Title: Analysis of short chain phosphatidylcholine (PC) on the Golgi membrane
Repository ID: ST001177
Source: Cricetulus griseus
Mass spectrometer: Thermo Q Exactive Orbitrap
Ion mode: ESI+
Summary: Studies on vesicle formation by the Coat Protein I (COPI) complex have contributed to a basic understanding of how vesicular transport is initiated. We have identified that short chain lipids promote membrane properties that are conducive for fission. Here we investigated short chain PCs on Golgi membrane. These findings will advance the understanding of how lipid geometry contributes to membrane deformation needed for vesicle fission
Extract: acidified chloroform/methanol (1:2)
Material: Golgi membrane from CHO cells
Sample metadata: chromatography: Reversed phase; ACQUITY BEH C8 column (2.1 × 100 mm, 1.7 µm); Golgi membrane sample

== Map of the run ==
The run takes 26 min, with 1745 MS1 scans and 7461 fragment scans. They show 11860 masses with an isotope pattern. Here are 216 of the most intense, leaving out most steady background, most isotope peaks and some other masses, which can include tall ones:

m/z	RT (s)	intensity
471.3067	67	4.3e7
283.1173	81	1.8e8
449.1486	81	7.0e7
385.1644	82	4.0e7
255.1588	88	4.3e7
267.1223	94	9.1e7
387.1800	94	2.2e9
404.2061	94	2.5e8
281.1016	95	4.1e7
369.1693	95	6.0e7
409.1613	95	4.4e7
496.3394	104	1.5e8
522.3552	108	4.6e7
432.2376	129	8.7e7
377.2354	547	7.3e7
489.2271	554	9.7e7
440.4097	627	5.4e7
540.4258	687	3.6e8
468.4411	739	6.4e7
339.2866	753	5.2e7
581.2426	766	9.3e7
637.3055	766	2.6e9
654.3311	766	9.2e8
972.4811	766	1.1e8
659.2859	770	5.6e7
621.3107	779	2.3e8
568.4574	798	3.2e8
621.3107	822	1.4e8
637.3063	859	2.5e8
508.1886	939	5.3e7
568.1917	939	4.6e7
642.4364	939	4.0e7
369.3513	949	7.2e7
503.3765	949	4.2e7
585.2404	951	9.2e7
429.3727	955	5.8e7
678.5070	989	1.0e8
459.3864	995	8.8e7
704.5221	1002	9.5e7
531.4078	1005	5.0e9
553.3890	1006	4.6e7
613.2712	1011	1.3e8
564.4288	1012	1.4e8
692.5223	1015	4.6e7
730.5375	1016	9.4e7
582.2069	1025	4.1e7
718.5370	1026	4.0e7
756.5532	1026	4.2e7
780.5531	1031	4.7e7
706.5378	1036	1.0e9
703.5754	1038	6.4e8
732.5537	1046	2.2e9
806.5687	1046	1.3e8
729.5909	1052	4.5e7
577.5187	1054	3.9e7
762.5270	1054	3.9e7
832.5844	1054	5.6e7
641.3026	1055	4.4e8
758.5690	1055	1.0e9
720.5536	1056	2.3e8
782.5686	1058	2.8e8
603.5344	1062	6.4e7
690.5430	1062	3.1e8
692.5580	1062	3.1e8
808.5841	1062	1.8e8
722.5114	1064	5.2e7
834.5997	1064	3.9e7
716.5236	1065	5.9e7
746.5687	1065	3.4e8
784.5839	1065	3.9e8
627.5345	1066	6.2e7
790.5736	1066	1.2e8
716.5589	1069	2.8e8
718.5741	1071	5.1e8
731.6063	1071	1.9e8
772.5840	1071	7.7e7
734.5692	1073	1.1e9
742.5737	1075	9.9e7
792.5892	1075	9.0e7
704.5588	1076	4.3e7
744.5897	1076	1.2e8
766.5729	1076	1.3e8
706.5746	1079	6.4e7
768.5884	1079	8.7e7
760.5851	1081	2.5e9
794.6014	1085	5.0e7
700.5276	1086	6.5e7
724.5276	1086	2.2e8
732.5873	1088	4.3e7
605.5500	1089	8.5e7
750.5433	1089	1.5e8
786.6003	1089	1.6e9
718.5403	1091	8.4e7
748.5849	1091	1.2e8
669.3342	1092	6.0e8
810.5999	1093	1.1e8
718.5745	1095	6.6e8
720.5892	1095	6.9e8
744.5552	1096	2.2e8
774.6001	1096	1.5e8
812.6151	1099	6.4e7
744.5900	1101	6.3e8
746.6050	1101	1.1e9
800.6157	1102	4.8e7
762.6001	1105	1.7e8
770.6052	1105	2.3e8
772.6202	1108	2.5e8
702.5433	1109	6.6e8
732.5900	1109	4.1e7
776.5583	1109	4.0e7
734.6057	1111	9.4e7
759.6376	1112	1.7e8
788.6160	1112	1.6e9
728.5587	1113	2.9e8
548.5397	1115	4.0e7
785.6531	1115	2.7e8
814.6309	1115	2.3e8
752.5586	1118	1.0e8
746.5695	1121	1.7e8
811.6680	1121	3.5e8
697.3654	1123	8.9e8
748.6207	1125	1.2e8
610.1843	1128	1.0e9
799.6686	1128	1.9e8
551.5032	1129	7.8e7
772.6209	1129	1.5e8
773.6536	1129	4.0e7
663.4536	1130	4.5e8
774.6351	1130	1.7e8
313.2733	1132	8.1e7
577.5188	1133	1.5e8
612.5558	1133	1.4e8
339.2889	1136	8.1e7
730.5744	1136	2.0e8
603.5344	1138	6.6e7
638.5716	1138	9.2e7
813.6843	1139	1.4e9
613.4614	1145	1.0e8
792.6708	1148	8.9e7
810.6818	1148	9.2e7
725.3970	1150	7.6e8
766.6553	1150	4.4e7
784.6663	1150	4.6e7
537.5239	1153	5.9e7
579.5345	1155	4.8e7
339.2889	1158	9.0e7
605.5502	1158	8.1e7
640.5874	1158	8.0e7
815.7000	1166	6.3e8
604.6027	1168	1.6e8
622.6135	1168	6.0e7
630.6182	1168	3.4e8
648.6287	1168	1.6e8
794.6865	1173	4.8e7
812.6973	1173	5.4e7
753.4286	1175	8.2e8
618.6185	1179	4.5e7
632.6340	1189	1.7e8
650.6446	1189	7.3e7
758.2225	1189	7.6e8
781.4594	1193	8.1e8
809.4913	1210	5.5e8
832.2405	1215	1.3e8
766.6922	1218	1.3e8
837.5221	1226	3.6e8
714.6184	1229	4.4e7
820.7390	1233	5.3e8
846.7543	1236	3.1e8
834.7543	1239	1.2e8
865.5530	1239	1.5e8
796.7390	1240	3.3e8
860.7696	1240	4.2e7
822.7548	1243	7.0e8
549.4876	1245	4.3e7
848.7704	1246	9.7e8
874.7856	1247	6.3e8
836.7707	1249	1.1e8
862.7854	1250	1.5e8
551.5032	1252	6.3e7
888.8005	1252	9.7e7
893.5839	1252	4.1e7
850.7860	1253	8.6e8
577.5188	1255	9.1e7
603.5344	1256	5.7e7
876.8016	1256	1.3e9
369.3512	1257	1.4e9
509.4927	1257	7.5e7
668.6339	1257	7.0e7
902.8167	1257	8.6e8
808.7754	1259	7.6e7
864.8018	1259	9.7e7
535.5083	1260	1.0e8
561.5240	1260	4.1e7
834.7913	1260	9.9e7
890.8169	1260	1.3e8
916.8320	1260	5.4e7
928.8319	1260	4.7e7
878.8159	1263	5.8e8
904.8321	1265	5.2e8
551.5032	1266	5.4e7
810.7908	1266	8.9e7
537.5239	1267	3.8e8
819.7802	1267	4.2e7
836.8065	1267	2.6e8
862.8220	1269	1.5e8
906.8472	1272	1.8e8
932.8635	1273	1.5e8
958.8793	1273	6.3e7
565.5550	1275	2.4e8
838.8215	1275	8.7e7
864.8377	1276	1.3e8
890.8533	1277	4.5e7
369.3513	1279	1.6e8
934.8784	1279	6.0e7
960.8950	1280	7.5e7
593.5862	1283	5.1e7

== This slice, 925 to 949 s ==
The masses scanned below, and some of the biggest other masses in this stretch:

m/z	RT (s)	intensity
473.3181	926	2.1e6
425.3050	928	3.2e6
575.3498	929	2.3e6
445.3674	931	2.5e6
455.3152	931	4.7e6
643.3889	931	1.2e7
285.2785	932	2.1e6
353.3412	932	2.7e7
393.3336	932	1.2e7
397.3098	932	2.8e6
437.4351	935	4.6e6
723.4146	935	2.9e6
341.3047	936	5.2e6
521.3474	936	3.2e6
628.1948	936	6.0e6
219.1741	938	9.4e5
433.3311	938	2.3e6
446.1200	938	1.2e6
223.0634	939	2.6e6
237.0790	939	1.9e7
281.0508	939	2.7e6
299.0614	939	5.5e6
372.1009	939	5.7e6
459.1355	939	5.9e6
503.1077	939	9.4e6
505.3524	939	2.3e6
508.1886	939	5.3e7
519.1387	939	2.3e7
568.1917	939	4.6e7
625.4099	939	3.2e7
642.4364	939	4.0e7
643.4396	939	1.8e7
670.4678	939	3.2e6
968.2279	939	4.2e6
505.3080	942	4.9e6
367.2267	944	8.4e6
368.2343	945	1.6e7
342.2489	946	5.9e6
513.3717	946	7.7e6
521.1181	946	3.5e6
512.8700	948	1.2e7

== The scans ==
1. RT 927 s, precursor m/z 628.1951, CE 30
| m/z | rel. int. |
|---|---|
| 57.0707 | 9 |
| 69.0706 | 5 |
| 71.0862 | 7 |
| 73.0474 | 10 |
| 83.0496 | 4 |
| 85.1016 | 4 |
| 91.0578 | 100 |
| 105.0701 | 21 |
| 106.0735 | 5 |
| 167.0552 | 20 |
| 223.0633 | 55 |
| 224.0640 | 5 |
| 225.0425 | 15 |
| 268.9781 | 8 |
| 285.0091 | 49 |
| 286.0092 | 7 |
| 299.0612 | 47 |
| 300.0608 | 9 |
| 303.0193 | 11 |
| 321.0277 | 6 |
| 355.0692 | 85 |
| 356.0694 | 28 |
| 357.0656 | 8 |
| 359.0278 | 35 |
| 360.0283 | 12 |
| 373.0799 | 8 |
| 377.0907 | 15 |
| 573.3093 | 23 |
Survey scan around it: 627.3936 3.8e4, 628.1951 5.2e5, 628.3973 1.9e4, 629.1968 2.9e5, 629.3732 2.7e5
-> Reads as siloxane background ion.

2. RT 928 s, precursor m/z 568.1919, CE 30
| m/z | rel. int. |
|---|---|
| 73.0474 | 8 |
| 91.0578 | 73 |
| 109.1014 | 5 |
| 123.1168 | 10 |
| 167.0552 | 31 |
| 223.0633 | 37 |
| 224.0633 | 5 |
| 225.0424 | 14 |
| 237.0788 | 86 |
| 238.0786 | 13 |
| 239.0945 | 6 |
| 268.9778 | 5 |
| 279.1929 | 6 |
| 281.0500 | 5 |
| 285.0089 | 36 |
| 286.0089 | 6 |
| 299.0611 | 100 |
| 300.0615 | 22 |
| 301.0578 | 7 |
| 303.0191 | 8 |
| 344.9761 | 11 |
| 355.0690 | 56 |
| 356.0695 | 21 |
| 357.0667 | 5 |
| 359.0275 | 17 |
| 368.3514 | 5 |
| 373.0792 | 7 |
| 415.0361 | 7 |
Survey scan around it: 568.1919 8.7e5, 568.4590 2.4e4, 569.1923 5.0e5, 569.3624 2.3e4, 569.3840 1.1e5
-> Reads as siloxane background ion.

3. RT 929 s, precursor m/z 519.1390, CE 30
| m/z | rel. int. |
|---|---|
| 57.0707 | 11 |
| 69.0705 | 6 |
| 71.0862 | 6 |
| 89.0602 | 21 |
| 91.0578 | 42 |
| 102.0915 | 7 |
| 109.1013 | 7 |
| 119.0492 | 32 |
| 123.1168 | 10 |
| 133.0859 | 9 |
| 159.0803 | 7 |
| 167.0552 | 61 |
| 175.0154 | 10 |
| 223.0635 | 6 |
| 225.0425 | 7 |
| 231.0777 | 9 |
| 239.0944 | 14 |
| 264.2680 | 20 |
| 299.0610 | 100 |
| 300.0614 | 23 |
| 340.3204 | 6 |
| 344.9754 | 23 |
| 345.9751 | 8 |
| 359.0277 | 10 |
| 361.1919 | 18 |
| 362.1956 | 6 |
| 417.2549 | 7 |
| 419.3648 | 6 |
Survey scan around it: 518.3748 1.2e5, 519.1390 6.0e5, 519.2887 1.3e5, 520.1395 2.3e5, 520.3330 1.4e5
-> Reads as siloxane background ion. This scan alone may not settle the call.

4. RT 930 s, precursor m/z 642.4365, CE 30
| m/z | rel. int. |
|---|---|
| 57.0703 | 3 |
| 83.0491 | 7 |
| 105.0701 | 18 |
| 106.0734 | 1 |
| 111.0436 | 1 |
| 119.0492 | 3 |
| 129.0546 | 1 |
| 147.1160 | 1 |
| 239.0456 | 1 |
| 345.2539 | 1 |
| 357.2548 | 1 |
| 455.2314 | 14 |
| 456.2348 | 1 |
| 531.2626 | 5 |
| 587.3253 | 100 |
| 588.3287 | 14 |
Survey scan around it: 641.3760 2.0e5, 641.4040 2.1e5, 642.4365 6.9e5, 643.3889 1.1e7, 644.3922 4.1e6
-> By mass alone: 105.0701 C8H9+, 83.0491 C5H7O+. No formula scored well. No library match.

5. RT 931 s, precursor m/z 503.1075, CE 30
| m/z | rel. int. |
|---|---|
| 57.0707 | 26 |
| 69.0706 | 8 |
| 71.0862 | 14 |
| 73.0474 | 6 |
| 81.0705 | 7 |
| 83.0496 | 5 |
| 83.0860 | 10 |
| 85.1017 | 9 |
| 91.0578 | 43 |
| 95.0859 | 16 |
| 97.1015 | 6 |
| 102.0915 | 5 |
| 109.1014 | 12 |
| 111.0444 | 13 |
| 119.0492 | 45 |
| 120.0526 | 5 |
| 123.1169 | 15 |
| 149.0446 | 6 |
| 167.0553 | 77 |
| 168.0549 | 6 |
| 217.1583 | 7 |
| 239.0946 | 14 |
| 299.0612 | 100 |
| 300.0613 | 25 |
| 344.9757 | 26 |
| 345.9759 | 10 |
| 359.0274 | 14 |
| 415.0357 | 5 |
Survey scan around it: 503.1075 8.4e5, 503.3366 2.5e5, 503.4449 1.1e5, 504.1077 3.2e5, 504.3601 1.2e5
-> By mass alone: 111.0444 C6H7O2+, 109.1014 C8H13+, 95.0859 C7H11+, 83.0860 C6H11+, 71.0862 C5H11+. No formula scored well. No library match.

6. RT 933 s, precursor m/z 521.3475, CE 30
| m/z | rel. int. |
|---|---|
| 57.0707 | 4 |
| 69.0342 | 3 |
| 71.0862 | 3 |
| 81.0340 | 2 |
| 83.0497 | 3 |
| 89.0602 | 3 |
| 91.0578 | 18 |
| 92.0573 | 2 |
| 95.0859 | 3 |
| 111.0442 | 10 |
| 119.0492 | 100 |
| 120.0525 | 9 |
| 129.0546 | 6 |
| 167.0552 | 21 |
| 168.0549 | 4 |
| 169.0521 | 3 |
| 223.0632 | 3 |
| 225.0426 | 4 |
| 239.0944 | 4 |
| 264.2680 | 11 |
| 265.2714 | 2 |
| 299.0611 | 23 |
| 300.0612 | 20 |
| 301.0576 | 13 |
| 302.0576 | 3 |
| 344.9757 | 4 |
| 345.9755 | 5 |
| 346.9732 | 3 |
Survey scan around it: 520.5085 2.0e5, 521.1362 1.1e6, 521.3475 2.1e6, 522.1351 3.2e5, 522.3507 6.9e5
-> By mass alone: 129.0546 C6H9O3+, 111.0442 C6H7O2+. No formula scored well. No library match.

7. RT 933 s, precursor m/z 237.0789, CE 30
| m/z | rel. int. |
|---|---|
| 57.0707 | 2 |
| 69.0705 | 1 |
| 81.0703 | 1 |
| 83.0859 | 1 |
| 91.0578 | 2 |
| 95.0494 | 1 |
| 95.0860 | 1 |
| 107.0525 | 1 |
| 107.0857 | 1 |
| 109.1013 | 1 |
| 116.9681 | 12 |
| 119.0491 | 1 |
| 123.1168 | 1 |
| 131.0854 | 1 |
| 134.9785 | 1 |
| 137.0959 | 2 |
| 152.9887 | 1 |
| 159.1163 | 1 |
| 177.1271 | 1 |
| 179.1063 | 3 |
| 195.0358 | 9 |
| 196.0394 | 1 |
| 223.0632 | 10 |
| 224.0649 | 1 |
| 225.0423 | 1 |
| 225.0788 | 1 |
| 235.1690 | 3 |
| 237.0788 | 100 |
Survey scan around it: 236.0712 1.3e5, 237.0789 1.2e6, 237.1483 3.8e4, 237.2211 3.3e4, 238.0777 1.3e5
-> Reads as siloxane background ion. This scan alone may not settle the call.

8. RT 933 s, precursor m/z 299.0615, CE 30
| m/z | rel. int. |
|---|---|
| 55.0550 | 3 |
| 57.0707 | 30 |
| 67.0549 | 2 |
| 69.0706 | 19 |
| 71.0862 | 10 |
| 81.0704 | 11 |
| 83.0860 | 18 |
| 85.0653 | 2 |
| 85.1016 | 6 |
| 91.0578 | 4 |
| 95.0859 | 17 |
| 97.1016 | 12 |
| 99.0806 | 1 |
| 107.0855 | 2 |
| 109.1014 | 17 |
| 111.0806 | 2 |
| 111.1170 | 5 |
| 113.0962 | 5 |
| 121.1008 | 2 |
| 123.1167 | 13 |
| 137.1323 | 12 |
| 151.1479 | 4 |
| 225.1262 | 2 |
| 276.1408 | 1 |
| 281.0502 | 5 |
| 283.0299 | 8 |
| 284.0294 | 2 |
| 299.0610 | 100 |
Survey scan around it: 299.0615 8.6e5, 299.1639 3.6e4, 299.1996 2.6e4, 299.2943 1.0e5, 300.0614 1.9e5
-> By mass alone: 97.1016 C7H13+, 95.0859 C7H11+, 83.0860 C6H11+, 81.0704 C6H9+, 69.0706 C5H9+. No formula scored well. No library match.

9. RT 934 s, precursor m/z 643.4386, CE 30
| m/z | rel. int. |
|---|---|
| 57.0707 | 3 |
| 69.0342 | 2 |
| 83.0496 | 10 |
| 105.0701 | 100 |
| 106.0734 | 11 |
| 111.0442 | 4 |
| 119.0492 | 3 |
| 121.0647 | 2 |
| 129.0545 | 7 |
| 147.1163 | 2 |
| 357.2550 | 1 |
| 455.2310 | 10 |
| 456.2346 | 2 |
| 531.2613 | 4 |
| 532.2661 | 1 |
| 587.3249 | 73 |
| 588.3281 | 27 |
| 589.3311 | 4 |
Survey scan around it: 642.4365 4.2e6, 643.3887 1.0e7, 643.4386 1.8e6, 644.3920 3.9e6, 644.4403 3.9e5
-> By mass alone: 129.0545 C6H9O3+, 105.0701 C8H9+, 83.0496 C5H7O+. No formula scored well. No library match. The spectrum may be mixed.

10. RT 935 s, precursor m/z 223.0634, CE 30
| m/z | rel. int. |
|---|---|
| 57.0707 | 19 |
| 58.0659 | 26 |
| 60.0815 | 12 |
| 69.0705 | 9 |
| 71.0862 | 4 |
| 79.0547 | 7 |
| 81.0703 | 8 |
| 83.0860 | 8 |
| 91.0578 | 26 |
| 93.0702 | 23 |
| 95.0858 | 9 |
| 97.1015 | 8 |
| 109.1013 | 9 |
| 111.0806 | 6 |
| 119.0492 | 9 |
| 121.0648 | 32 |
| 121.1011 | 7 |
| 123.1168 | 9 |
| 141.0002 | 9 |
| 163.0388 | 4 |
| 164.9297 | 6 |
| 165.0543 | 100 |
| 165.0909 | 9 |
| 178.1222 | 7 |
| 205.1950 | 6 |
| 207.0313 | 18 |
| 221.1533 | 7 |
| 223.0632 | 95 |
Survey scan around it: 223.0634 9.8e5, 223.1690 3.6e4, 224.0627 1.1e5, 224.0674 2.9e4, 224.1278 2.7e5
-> By mass alone: 121.0648 C8H9O+, 95.0858 C7H11+, 93.0702 C7H9+, 81.0703 C6H9+, 69.0705 C5H9+. No formula scored well. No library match.

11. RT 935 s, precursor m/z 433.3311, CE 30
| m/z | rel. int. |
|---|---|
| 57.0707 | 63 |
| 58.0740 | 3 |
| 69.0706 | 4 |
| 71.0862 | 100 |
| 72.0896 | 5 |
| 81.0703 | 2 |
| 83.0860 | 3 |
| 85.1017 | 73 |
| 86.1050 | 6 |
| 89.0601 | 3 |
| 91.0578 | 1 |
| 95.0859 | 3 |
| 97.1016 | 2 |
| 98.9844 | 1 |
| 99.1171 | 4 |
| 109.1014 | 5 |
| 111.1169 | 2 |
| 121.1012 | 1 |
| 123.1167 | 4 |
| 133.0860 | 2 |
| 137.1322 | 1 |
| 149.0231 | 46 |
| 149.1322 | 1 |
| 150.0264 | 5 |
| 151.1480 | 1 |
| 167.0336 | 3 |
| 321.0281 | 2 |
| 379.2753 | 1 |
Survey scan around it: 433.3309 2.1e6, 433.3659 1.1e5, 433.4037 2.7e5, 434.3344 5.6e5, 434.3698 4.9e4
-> Ion C27H45O4+, likely [M+H]+ of C27H44O4; structure open. Class: Benzene and substituted derivatives.
Candidates for C27H44O4 [M+H]+, with the chance of each: 0.14 CC(C)CCCCCCCOC(=O)c1ccccc1C(=O)OCCCCCCC(C)C | 0.09 2-O-decyl 1-O-nonyl benzene-1,2-dicarboxylate, CCCCCCCCCCOC(=O)c1ccccc1C(=O)OCCCCCCCCC | 0.77 something else

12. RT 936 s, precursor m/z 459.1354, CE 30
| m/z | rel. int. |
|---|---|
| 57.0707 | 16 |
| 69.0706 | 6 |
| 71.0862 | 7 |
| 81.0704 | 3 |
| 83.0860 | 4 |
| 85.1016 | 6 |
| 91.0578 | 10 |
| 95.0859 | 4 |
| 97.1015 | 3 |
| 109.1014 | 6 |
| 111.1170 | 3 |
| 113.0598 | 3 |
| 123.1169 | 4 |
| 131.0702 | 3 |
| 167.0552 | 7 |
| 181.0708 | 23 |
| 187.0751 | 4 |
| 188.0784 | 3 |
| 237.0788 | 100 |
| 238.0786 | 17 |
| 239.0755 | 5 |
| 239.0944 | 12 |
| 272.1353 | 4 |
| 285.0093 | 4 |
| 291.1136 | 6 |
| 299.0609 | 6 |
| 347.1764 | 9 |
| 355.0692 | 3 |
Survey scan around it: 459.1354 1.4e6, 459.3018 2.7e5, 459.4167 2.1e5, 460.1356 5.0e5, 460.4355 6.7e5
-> By mass alone: 109.1014 C8H13+, 85.1016 C6H13+, 71.0862 C5H11+, 69.0706 C5H9+. No formula scored well. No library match.

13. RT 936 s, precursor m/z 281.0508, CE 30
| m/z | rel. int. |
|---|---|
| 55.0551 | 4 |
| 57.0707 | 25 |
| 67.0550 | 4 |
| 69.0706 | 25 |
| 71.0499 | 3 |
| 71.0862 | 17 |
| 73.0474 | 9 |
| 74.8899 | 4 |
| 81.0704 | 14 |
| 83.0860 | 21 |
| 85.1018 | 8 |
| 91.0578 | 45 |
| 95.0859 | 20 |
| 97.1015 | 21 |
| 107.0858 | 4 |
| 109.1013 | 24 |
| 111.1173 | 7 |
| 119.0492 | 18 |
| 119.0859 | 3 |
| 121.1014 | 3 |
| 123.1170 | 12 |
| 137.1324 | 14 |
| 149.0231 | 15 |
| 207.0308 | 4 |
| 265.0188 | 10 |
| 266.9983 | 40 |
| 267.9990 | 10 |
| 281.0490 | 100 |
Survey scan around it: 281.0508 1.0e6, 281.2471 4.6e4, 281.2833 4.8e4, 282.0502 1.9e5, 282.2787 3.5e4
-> By mass alone: 71.0862 C5H11+. No formula scored well. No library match.

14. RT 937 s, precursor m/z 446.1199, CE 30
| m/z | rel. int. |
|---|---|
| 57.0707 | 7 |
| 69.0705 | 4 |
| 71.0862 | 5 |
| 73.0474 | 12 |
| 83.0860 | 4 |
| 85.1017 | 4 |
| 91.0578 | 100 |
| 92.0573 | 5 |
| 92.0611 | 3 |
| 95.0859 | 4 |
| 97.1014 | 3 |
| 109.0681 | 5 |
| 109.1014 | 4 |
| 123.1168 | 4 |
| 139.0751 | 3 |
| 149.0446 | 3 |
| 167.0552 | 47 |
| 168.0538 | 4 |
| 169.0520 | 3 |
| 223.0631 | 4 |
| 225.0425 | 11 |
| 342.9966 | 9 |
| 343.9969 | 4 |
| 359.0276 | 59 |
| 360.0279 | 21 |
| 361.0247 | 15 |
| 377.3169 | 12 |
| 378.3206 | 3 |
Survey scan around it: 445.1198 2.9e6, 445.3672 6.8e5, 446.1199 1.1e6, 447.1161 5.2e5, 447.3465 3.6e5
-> Reads as siloxane background ion.

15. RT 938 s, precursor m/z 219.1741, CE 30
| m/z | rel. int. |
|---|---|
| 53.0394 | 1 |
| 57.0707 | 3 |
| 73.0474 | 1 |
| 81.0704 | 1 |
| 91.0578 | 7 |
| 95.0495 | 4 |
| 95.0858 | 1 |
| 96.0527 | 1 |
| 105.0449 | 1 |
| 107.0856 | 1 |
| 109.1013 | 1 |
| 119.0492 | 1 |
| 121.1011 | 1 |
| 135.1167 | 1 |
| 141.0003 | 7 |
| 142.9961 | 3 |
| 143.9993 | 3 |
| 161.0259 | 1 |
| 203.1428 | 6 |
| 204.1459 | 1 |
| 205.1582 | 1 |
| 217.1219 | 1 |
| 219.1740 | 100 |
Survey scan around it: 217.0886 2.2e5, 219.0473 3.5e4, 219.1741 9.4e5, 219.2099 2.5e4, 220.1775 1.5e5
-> Ion formula probably C15H23O+.

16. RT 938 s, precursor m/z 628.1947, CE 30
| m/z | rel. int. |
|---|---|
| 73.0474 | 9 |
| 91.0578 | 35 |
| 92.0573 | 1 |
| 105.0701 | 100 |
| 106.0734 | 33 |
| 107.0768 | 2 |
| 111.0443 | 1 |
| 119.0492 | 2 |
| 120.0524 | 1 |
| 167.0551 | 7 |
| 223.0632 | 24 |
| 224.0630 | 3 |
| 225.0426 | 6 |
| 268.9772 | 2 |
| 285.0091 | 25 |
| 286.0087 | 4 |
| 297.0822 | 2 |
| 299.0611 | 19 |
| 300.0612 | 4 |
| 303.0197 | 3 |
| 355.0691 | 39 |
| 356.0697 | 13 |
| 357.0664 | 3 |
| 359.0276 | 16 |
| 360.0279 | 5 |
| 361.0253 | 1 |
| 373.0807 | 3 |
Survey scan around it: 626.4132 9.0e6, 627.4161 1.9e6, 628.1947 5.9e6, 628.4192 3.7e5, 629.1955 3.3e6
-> Reads as siloxane background ion.

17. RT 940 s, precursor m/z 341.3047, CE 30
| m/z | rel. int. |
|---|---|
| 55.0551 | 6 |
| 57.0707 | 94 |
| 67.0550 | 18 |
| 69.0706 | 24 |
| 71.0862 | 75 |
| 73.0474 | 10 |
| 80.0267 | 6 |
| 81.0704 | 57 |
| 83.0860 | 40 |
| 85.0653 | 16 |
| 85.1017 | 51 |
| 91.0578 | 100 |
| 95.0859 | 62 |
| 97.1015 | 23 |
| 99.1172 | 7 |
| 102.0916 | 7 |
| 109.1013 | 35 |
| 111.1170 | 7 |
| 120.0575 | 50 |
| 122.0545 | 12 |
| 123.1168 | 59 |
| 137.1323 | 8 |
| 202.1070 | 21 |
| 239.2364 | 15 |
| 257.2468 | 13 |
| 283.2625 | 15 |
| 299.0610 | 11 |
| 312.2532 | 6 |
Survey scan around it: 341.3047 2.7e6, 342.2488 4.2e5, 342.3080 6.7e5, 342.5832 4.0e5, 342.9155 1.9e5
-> The ion is C21H41O3+. Class: Glycerolipids.

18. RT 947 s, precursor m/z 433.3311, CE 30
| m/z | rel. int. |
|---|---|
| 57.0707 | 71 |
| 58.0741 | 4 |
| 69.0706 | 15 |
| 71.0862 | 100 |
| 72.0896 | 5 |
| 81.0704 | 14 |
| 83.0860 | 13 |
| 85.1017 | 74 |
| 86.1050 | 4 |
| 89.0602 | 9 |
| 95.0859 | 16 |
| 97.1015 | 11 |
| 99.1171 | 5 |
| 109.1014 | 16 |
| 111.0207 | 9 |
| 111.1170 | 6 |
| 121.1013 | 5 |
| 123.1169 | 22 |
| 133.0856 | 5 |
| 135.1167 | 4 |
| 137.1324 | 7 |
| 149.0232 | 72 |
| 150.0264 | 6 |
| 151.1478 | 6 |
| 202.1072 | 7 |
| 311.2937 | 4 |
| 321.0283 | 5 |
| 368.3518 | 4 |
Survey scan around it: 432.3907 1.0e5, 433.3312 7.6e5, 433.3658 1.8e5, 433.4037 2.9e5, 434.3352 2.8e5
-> Ion C27H45O4+, likely [M+H]+ of C27H44O4; structure open.

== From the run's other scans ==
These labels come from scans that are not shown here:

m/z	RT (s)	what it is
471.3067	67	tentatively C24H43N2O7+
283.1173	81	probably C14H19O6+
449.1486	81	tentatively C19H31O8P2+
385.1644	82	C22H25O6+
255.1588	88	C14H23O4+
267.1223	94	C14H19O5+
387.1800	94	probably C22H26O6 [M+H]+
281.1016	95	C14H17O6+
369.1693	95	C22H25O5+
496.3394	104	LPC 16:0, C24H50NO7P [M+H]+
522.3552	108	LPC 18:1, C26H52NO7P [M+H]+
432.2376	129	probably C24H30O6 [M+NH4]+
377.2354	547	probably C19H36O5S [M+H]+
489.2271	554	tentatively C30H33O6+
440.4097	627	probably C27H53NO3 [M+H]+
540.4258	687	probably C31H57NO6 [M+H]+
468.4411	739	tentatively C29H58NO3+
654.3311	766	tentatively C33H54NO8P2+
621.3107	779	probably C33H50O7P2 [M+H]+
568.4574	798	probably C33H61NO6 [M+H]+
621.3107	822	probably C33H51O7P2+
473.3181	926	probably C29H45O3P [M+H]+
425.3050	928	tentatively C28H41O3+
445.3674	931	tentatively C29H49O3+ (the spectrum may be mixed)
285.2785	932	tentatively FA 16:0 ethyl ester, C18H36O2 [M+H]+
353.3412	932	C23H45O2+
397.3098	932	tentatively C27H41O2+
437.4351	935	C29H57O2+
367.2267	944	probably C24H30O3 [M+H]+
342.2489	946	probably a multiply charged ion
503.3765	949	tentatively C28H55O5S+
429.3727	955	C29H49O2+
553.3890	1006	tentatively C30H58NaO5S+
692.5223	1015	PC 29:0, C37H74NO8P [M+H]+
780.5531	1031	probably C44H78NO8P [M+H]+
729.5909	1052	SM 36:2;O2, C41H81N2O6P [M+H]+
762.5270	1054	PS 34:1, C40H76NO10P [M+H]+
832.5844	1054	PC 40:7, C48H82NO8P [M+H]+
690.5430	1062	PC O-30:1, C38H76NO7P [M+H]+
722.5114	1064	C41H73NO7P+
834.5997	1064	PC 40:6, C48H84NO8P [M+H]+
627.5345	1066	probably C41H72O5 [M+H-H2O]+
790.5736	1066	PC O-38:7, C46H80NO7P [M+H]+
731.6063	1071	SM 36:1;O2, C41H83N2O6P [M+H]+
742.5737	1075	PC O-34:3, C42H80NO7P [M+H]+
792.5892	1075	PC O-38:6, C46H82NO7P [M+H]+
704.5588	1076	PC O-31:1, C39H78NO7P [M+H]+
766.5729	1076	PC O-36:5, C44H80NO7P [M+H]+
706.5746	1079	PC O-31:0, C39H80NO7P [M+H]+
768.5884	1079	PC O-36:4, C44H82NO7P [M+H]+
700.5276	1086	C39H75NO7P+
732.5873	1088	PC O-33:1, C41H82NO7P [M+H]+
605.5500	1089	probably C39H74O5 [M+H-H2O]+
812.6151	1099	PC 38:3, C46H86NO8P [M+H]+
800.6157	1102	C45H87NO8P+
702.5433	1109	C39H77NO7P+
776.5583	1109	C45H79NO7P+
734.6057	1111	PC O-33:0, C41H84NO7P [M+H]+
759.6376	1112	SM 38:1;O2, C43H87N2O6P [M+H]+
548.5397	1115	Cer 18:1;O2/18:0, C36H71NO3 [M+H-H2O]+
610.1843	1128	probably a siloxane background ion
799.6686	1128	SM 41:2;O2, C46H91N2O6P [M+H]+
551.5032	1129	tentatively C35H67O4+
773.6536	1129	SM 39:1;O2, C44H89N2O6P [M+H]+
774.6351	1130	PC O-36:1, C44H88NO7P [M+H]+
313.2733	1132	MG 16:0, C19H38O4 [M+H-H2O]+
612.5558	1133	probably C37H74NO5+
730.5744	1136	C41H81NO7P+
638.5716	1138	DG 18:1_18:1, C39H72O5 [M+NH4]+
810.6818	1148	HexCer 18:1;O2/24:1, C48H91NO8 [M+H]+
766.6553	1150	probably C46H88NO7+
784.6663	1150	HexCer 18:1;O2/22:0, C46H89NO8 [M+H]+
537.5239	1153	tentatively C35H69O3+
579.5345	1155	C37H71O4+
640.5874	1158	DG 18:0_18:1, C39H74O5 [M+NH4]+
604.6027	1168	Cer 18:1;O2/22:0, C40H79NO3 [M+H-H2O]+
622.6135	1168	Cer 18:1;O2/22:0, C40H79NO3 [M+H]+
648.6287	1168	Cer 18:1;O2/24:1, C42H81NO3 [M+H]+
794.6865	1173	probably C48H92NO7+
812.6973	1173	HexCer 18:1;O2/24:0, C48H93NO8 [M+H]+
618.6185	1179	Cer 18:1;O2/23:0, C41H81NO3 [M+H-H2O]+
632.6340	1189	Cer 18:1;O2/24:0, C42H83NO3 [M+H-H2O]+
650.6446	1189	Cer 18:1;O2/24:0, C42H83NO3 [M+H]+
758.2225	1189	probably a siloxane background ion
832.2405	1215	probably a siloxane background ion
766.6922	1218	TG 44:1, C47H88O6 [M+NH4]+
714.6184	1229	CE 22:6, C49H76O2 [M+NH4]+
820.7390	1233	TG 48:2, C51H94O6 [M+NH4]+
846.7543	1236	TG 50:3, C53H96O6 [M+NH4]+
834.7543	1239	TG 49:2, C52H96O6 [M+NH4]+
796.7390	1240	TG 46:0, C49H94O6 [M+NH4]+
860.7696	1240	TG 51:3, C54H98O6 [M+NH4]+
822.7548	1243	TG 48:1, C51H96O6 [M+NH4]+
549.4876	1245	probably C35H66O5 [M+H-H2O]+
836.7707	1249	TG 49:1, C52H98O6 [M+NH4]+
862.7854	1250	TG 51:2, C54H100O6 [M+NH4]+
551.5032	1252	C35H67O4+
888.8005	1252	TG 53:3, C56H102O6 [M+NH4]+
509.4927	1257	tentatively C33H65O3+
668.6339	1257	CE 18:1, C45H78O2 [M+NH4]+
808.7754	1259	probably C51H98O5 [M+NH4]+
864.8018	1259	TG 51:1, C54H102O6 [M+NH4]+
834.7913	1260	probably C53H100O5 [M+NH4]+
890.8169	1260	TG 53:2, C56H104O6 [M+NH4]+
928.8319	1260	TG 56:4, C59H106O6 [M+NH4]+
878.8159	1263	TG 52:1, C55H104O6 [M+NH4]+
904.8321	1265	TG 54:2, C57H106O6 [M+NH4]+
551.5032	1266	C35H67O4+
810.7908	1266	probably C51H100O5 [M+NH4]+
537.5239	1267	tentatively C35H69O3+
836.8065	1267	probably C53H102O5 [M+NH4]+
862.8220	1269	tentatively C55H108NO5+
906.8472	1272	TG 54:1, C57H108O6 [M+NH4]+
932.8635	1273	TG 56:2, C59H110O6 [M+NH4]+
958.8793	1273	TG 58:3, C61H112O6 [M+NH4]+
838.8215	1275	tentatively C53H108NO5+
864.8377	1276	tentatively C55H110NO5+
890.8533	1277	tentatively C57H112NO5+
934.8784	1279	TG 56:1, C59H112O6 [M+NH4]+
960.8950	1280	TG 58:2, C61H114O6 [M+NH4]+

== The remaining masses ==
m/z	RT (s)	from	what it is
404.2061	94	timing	probably [M+NH4]+ of the molecule that gives 387.1800 (C22H26O6)
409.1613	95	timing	probably [M+Na]+ of the molecule that gives 387.1800 (C22H26O6)
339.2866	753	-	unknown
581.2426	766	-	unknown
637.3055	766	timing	probably [M+H]+ of the molecule that gives 654.3311 (tentatively C33H50O8P2)
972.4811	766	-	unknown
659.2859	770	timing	probably [M+Na]+ of the molecule that gives 654.3311 (tentatively C33H50O8P2)
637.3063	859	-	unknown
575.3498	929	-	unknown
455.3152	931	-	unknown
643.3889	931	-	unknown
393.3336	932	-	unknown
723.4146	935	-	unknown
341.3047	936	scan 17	C21H41O3+
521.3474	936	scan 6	unknown
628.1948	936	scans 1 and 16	probably a siloxane background ion
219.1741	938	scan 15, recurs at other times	tentatively C15H23O+ (perhaps background, or a peak's tail)
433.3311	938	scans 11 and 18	probably C27H44O4 [M+H]+
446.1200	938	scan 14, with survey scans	probably an isotope peak of 445.1198
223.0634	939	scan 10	unknown
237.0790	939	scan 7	probably a siloxane background ion
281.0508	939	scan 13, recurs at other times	unknown (perhaps background, or a peak's tail)
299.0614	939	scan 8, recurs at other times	unknown (perhaps background, or a peak's tail)
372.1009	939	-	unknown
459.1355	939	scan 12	unknown
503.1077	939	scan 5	unknown
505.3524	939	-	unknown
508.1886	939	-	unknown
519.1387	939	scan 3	probably a siloxane background ion
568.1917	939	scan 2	probably a siloxane background ion
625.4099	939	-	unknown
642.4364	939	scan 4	unknown
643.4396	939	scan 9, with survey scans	probably an isotope peak of 642.4364
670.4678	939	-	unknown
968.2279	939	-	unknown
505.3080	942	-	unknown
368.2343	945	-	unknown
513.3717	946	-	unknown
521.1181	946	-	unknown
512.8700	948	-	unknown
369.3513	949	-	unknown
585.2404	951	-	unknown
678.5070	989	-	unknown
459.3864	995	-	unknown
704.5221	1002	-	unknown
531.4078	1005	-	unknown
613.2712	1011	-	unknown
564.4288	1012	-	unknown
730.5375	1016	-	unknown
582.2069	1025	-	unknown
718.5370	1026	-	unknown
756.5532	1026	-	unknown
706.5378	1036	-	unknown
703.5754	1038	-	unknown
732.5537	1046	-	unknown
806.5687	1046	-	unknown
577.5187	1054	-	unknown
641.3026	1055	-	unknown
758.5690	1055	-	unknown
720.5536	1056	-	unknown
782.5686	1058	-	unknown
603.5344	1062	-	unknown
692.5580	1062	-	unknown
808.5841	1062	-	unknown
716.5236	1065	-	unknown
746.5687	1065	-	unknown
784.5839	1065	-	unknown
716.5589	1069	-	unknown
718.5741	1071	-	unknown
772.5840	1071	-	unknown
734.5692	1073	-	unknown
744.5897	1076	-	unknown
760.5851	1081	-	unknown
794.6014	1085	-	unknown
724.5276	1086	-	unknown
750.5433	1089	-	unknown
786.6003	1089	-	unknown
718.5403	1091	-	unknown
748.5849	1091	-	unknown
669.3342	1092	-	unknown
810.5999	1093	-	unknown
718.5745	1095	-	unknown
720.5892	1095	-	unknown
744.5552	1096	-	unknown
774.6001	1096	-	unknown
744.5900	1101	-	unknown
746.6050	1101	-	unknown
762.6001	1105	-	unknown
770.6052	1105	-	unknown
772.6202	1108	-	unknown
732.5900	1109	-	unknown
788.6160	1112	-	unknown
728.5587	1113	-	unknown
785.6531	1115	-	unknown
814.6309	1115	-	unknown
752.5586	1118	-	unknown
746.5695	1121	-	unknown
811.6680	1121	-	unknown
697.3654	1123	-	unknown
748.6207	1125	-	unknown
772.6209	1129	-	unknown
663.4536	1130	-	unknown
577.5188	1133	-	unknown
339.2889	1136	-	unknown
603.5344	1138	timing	probably [M+H-H2O]+ of the molecule that gives 638.5716 (DG 18:1_18:1)
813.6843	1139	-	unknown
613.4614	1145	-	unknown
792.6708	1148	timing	probably [M+H-H2O]+ of the molecule that gives 810.6818 (HexCer 18:1;O2/24:1)
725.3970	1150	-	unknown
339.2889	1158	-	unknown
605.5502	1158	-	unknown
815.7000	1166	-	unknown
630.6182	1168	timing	probably [M+H-H2O]+ of the molecule that gives 648.6287 (Cer 18:1;O2/24:1)
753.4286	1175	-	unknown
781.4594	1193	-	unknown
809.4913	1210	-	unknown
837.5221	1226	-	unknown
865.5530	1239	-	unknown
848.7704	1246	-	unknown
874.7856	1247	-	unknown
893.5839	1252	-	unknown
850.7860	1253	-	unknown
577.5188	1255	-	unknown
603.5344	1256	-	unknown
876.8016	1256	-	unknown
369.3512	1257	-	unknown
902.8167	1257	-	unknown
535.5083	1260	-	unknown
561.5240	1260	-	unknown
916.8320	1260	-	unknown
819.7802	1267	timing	probably [M+H]+ of the molecule that gives 836.8065 (C53H102O5)
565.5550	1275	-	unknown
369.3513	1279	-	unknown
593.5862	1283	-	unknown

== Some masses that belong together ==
- At 94 s, 3 masses probably come from one molecule, C22H26O6: 387.1800 [M+H]+, 409.1613 [M+Na]+ and 404.2061 [M+NH4]+.
- At 766 s, 3 masses probably come from one molecule, C33H50O8P2: 654.3311 [M+NH4]+, 637.3055 [M+H]+ and 659.2859 [M+Na]+.
- At 1138 s, 2 masses probably come from one molecule, DG 18:1_18:1 (C39H72O5): 638.5716 [M+NH4]+ and 603.5344 [M+H-H2O]+.
- At 1148 s, 2 masses probably come from one molecule, HexCer 18:1;O2/24:1 (C48H91NO8): 810.6818 [M+H]+ and 792.6708 [M+H-H2O]+.
- At 1168 s, 2 masses probably come from one molecule, Cer 18:1;O2/24:1 (C42H81NO3): 648.6287 [M+H]+ and 630.6182 [M+H-H2O]+.
- At 1267 s, 2 masses probably come from one molecule, C53H102O5: 836.8065 [M+NH4]+ and 819.7802 [M+H]+.